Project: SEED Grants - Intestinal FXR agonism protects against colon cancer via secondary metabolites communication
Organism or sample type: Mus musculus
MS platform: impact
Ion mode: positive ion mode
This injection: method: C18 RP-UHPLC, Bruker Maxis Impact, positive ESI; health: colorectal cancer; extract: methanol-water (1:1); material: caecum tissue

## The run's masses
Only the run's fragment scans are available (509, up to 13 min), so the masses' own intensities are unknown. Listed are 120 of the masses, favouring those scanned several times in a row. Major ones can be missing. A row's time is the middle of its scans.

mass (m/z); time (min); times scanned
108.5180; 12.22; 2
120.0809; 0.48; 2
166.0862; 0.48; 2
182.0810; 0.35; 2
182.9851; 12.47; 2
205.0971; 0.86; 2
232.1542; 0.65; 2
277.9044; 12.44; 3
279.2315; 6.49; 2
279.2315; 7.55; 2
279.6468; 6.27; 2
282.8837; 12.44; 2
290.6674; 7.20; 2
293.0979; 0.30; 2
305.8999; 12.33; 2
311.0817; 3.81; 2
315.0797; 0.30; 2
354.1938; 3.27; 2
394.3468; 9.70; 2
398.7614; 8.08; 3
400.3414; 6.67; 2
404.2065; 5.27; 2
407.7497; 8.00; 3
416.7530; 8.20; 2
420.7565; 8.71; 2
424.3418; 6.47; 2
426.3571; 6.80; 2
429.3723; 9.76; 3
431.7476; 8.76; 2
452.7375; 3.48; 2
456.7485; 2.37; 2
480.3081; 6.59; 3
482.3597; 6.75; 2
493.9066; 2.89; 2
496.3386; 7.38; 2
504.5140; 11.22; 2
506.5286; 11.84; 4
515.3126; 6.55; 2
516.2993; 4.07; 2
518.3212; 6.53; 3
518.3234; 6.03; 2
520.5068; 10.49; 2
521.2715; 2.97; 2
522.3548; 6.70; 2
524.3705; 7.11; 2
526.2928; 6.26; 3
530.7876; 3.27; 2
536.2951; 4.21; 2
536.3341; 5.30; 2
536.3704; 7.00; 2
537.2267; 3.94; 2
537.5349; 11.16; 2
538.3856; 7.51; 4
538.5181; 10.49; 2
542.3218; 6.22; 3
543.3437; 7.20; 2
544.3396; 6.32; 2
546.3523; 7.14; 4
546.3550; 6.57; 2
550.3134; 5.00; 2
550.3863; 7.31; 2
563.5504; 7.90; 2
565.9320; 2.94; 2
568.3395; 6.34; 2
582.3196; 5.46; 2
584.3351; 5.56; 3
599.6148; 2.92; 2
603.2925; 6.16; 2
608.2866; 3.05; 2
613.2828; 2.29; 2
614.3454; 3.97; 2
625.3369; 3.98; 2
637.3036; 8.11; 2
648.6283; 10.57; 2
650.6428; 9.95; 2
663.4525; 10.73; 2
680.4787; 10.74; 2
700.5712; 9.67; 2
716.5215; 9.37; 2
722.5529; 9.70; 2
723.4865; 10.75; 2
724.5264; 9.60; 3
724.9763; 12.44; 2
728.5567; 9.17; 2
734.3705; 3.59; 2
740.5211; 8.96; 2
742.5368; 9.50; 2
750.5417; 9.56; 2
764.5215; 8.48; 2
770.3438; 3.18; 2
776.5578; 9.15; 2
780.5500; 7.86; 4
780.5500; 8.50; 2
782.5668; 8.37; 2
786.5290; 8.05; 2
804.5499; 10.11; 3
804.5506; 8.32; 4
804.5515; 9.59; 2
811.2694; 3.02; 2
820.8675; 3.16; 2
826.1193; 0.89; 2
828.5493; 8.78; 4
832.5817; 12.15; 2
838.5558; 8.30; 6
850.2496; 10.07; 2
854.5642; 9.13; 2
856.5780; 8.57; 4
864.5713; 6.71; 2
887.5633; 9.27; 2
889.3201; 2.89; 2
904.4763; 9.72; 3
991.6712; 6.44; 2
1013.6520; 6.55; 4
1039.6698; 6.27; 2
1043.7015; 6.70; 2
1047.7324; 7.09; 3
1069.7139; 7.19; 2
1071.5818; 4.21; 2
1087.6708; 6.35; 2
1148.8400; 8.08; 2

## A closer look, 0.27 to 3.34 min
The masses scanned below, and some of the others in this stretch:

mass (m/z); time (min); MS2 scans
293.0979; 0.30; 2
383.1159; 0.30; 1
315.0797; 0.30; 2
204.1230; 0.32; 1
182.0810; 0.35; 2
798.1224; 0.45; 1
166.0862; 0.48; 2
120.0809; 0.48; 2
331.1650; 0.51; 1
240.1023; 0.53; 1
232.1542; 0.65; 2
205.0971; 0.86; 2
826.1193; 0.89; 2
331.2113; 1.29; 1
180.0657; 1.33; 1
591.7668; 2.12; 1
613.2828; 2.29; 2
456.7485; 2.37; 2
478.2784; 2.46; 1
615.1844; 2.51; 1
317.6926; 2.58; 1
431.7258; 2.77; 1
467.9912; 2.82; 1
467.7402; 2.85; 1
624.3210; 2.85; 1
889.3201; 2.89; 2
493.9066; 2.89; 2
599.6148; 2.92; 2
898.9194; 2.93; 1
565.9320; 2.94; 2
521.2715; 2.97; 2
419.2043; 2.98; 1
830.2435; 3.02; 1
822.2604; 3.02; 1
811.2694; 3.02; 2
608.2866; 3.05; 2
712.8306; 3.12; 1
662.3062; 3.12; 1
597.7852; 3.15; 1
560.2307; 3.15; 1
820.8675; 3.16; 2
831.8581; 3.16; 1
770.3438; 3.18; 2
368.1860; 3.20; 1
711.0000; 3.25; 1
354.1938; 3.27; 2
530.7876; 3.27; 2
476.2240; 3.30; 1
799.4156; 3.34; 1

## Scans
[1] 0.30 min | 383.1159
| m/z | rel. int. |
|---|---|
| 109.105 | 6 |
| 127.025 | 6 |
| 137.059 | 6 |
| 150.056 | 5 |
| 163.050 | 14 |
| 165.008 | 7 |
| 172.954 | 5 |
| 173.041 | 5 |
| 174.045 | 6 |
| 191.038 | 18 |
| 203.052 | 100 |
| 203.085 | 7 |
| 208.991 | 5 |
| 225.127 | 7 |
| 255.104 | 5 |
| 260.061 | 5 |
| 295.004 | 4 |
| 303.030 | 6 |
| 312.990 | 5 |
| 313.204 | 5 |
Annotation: Best ion formula, uncertain: C12H24NaO12+. This ion alone may not settle the call.
Annotated peaks:
- 203.052: C6H12NaO6+ (loss of C6H12O6)
- 173.041: C5H10NaO5+
- 137.059: C8H9O2+

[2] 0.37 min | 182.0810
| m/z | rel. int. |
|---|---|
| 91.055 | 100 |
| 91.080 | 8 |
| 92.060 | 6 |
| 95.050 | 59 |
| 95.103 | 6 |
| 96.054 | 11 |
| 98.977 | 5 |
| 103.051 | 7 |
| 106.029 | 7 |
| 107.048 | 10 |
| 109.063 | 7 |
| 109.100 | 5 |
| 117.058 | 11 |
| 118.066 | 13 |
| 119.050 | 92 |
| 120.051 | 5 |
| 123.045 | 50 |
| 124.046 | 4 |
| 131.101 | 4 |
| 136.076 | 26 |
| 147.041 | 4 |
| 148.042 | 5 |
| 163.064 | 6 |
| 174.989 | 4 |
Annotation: [M+H]+ of C9H11NO3, probably Tyrosine, NC(Cc1ccc(O)cc1)C(=O)O. Class: Carboxylic acids and derivatives. This scan alone may not settle the call.
Structure candidates for C9H11NO3 [M+H]+, most likely first:
- Tyrosine, NC(Cc1ccc(O)cc1)C(=O)O, p=0.85
- something else, p=0.15
Annotated peaks:
- 136.076: C8H10NO+ tyrosine immonium
- 123.045: C7H7O2+ (loss of C2H5NO)
- 119.050: C8H7O+ (loss of CH5NO2)
- 118.066: C8H8N+ (loss of CH2O2 + H2O)
- 106.029: C6H4NO+ (loss of C3H8O2)
- 95.050: C6H7O+ from *c1ccc(O)cc1
- 91.055: C7H7+ benzyl/tropylium

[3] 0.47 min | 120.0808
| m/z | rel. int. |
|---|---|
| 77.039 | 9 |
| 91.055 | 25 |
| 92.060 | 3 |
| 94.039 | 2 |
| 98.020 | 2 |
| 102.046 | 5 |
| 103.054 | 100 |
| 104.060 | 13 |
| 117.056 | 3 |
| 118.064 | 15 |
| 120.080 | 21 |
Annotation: Composition C8H10N+; not identified further. This scan alone may not settle the call.
Annotated peaks:
- 120.080: precursor
- 103.054: C8H7+ (loss of NH3)
- 91.055: C7H7+ (loss of CH3N)
- 77.039: C6H5+ (loss of C2H5N)

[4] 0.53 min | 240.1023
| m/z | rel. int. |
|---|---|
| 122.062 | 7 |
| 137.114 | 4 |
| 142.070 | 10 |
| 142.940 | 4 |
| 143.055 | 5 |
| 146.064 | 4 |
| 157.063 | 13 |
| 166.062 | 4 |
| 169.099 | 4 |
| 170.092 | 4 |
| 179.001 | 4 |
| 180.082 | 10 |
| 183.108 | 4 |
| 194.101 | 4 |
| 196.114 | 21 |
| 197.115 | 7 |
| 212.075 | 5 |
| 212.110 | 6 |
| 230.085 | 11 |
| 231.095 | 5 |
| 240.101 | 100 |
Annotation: Best ion formula, uncertain: C15H14NO2+. This scan alone may not settle the call.

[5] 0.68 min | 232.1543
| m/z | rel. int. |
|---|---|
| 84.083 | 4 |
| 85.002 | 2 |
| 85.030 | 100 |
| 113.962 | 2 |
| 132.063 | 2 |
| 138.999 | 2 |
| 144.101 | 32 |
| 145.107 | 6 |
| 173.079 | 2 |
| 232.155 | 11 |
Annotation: Composition C11H22NO4+; not identified further. This scan alone may not settle the call.

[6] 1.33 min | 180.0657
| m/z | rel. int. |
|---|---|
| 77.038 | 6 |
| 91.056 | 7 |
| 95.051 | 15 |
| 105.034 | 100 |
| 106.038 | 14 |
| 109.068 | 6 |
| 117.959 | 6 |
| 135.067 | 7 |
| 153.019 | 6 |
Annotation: Composition C9H10NO3+; not identified further. This scan alone may not settle the call.
Annotated peaks:
- 105.034: C7H5O+ (loss of C2H5NO2)
- 77.038: C6H5+ (loss of C3H5NO3)

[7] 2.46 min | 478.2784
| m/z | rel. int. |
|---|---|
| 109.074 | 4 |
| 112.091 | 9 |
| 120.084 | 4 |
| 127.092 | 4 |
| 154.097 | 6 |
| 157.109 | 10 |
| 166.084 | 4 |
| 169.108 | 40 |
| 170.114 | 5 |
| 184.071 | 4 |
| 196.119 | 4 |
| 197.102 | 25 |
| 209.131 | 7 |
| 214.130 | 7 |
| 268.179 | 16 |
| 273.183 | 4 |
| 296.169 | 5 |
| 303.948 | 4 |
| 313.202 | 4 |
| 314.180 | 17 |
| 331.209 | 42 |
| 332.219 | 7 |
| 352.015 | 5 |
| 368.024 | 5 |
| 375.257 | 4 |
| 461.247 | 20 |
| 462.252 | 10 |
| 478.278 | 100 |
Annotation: Likely formula C22H35N7O5 ([M+H]+, ion C22H36N7O5+).
Structure candidates for C22H35N7O5 [M+H]+, most likely first:
- CC(C)C(NC(=O)CNC(=O)C(N)CCCNC(=N)N)C(=O)NC(Cc1ccccc1)C(=O)O (in silico), p=0.17
- something else, p=0.83
Annotated peaks:
- 478.278: precursor
- 332.219: C16H26N7O+ (loss of C6H10O4)
- 331.209: C13H27N6O4+ (loss of C9H9NO)
- 296.169: C8H22N7O5+ (loss of C14H14)
- 273.183: C14H21N6+
- 268.179: C14H24N2O3+•
- 214.130: C8H16N5O2+
- 184.071: C7H10N3O3+
- 169.108: C7H13N4O+
- 157.109: C6H13N4O+

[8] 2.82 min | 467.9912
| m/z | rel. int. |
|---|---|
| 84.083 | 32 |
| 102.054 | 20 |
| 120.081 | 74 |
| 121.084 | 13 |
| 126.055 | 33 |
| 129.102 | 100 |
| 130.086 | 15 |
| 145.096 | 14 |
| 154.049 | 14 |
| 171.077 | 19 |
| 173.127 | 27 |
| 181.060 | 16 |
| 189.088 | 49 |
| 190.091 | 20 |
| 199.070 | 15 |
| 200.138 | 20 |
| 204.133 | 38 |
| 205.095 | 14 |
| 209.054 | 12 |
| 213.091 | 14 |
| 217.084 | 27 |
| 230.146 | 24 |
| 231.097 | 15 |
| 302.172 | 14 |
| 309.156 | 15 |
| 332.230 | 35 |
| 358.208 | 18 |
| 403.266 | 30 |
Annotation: Small ions: 171.077 C7H11N2O3+, 130.086 C6H12NO2+, 129.102 C6H13N2O+, 120.081 C8H10N+. Possible markers: 120.081 (phenylalanine immonium). No formula scored well. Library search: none.

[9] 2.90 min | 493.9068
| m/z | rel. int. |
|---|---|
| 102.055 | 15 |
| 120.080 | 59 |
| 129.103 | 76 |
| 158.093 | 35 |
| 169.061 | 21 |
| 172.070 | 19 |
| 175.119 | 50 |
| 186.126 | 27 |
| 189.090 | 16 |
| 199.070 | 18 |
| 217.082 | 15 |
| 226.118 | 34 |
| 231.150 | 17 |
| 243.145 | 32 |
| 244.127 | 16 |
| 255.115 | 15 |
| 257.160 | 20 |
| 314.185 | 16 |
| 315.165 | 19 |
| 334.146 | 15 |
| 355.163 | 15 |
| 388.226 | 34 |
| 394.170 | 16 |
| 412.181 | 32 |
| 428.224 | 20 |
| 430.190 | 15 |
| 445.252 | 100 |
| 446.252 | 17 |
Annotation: Small ions: 129.103 C6H13N2O+, 120.080 C8H10N+, 102.055 C4H8NO2+. Possible markers: 120.080 (phenylalanine immonium). No formula scored well. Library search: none.

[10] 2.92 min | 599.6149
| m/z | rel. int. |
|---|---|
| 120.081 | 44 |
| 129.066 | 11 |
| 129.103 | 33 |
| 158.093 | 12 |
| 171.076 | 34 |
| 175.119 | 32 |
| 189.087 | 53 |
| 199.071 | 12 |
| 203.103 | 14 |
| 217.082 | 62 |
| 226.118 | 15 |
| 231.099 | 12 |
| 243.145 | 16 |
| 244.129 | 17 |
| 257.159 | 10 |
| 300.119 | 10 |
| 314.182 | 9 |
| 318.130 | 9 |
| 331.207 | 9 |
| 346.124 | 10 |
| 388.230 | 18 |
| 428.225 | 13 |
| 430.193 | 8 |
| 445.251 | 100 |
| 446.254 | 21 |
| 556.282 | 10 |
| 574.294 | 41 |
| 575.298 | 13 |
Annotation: Small ions: 171.076 C7H11N2O3+, 129.103 C6H13N2O+, 120.081 C8H10N+. Possible markers: 120.081 (phenylalanine immonium). No formula scored well. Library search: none.

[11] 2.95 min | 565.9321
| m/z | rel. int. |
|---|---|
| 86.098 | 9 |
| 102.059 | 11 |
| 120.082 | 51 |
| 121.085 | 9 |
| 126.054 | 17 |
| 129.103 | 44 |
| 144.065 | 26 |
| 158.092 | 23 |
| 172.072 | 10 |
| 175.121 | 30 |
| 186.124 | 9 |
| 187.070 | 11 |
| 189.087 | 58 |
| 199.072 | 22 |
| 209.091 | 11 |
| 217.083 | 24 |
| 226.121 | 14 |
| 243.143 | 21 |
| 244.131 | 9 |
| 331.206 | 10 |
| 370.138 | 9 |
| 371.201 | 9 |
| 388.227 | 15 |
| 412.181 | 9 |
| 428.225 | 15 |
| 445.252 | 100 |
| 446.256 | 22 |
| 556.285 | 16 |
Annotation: Small ions: 158.092 C6H12N3O2+, 144.065 C6H10NO3+, 129.103 C6H13N2O+. No formula scored well. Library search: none.

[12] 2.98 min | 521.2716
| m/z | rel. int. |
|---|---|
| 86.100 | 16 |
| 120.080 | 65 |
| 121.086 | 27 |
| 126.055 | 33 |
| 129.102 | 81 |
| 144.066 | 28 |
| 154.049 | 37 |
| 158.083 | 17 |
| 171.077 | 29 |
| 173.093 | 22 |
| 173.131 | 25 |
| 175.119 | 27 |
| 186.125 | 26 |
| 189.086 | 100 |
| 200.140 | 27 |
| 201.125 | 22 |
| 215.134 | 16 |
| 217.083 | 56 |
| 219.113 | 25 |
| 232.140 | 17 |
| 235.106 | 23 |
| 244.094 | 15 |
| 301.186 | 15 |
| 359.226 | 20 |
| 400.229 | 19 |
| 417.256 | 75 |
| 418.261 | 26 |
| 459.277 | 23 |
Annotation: Small ions: 144.066 C6H10NO3+, 126.055 C6H8NO2+, 121.086 C5H13O3+. No formula scored well. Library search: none.

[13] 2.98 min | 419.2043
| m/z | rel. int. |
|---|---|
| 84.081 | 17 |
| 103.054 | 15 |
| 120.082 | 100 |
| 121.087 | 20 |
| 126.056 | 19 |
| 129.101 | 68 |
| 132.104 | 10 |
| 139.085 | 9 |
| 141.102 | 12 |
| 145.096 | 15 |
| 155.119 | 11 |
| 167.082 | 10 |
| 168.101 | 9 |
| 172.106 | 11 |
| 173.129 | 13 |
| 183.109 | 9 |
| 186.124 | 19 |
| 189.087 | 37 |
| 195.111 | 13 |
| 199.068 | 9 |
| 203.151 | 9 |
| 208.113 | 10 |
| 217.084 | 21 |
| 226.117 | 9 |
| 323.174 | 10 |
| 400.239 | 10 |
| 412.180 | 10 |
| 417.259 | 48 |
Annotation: Small ions: 167.082 C8H11N2O2+, 141.102 C7H13N2O+, 126.056 C6H8NO2+, 120.082 C8H10N+, 103.054 C8H7+, 84.081 C5H10N+. Possible markers: 120.082 (phenylalanine immonium), 84.081 (lysine or pipecolate immonium). No formula scored well. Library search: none.

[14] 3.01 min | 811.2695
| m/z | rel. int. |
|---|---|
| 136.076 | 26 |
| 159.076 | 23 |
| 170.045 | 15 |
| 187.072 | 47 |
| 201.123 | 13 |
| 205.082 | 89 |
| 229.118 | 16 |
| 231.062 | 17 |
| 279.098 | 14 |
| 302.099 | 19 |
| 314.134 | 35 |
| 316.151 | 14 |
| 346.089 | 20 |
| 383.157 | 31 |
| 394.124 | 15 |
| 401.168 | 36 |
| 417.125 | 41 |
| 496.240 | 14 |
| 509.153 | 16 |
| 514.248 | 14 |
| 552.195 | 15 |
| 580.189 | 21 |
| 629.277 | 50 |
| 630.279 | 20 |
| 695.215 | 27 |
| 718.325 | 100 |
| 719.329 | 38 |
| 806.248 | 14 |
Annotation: Small ions: 159.076 C6H11N2O3+, 136.076 C8H10NO+. Possible markers: 136.076 (tyrosine immonium). No formula scored well. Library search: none.

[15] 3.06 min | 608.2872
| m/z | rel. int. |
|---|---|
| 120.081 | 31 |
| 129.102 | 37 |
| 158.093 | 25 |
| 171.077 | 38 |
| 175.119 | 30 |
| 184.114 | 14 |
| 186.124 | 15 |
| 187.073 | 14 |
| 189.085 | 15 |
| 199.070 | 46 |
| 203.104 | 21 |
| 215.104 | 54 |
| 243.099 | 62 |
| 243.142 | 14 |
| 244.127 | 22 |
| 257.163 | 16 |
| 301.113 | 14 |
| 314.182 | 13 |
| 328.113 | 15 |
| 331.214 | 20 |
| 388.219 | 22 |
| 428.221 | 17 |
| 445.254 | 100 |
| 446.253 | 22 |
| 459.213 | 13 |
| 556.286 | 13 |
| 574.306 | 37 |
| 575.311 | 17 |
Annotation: Small ions: 120.081 C8H10N+. Possible markers: 120.081 (phenylalanine immonium). No formula scored well. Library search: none.

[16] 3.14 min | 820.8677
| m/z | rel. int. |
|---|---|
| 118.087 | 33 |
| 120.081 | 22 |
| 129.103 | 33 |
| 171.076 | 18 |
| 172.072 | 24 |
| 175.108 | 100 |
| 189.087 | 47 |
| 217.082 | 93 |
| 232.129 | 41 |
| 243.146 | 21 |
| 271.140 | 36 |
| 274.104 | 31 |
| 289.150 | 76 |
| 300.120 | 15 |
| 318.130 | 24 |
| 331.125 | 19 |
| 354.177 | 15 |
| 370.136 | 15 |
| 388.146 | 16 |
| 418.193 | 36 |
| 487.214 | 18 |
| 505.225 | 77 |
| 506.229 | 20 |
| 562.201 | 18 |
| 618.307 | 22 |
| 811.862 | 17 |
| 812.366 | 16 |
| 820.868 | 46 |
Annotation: Small ions: 172.072 C6H10N3O3+, 171.076 C7H11N2O3+, 129.103 C6H13N2O+, 120.081 C8H10N+, 118.087 C5H12NO2+. Possible markers: 120.081 (phenylalanine immonium). No formula scored well. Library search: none.

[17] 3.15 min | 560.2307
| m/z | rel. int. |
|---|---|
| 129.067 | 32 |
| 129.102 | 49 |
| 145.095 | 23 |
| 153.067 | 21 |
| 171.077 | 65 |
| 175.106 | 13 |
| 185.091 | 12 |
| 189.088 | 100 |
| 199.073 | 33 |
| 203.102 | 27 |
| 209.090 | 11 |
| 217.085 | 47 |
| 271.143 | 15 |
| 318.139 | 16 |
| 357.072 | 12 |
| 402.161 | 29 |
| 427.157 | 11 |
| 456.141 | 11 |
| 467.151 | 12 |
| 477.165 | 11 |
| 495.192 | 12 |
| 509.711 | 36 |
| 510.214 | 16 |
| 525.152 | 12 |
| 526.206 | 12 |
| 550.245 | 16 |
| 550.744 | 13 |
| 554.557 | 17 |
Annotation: Small ions: 171.077 C7H11N2O3+. No formula scored well. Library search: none.

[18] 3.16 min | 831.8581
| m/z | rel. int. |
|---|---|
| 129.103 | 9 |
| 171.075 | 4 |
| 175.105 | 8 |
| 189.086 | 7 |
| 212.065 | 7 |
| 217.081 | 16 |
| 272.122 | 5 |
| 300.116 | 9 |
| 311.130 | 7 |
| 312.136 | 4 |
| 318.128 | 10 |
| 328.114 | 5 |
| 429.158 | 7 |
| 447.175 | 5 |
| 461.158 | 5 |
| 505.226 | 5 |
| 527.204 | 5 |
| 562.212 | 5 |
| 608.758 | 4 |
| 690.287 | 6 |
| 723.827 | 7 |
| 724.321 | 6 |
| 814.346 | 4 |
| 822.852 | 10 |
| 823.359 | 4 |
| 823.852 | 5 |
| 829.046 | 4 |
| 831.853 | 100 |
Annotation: Small ions: 129.103 C6H13N2O+. No formula scored well. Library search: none.

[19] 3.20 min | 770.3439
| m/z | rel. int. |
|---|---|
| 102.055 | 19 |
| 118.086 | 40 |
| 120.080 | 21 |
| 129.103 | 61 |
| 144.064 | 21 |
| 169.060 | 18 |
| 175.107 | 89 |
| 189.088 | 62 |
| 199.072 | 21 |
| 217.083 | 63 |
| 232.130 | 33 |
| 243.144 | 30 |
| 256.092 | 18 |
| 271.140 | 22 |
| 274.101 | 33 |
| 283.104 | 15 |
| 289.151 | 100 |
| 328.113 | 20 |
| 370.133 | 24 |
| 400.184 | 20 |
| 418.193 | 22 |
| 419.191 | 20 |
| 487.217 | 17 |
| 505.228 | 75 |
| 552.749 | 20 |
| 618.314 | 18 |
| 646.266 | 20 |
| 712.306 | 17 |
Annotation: Small ions: 169.060 C7H9N2O3+, 129.103 C6H13N2O+, 118.086 C5H12NO2+, 102.055 C4H8NO2+. No formula scored well. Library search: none.

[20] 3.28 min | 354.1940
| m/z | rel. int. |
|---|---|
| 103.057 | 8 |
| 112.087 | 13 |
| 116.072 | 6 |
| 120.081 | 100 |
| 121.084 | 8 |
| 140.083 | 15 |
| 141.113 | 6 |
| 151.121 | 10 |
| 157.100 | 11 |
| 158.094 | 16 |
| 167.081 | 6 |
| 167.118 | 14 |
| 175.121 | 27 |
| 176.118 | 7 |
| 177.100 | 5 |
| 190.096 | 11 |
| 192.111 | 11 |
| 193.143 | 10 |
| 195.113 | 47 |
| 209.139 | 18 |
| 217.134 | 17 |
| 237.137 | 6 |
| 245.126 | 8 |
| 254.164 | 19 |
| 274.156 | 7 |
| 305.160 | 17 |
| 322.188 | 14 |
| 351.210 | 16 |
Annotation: Small ions: 167.118 C9H15N2O+, 141.113 C6H13N4+, 120.081 C8H10N+, 112.087 C5H10N3+. Possible markers: 120.081 (phenylalanine immonium). No formula scored well. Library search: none.

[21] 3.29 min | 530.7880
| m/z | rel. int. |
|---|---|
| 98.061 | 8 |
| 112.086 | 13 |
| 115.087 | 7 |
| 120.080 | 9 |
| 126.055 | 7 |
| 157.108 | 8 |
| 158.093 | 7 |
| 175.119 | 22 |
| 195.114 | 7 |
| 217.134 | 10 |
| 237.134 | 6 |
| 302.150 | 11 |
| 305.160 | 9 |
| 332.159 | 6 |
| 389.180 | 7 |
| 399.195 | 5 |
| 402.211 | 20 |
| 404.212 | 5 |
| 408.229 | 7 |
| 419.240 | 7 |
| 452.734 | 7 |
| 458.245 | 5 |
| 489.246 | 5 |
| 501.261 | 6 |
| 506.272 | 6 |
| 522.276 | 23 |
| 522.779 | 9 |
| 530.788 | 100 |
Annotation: Small ions: 126.055 C6H8NO2+, 120.080 C8H10N+, 115.087 C5H11N2O+, 112.086 C5H10N3+. Possible markers: 120.080 (phenylalanine immonium). No formula scored well. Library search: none.

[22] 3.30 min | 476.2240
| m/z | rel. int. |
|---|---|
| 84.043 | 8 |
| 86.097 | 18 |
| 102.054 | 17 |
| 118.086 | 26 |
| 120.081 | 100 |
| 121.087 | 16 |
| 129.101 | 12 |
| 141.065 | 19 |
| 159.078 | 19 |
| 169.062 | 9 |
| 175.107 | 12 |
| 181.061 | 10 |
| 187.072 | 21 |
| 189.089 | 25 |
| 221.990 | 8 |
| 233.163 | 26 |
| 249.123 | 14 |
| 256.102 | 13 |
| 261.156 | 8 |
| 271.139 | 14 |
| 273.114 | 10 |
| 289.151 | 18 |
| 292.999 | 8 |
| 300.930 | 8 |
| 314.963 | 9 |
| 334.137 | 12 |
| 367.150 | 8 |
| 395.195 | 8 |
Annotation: Small ions: 120.081 C8H10N+, 118.086 C5H12NO2+, 86.097 C5H12N+. Possible markers: 120.081 (phenylalanine immonium), 86.097 (leucine or isoleucine immonium). No formula scored well. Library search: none.

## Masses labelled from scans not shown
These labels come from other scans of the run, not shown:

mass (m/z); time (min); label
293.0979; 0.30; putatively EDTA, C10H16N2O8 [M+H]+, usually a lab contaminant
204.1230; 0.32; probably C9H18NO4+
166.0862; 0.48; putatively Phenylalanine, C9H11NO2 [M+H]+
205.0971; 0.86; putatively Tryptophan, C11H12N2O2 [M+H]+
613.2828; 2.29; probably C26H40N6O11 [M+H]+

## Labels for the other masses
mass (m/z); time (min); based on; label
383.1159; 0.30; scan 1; tentatively C12H24NaO12+
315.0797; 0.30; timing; probably [M+Na]+ of the molecule that gives 293.0979 (putatively EDTA), usually a lab contaminant
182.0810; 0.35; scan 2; likely Tyrosine, C9H11NO3 [M+H]+
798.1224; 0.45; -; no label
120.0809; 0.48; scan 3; probably C8H10N+
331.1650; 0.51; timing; probably [2M+H]+ of the molecule that gives 166.0862 (putatively Phenylalanine)
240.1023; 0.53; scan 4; tentatively C15H14NO2+
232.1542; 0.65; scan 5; probably C11H22NO4+
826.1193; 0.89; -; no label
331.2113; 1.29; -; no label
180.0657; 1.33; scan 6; probably C9H10NO3+
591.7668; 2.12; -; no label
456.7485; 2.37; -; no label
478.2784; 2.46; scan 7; probably C22H35N7O5 [M+H]+
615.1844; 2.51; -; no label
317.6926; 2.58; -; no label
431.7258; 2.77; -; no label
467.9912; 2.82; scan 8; no label
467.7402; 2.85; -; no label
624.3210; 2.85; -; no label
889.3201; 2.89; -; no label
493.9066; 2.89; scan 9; no label
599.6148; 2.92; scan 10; no label
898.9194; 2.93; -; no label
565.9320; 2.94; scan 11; no label
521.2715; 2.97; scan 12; no label
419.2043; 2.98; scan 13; no label
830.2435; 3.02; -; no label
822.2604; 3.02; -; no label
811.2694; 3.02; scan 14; no label
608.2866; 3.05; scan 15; no label
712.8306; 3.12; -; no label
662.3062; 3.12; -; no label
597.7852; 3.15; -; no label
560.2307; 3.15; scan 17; no label
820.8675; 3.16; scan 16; no label
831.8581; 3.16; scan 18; no label
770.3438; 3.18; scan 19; no label
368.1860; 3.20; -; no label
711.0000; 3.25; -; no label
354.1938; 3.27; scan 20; no label
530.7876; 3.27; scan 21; no label
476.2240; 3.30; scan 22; no label
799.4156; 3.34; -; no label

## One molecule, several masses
- At 0.30 min, 2 masses probably come from one molecule, putatively EDTA (C10H16N2O8), usually a lab contaminant: 293.0979 [M+H]+ and 315.0797 [M+Na]+.
- At 0.48 min, 2 masses probably come from one molecule, putatively Phenylalanine (C9H11NO2): 166.0862 [M+H]+ and 331.1650 [2M+H]+.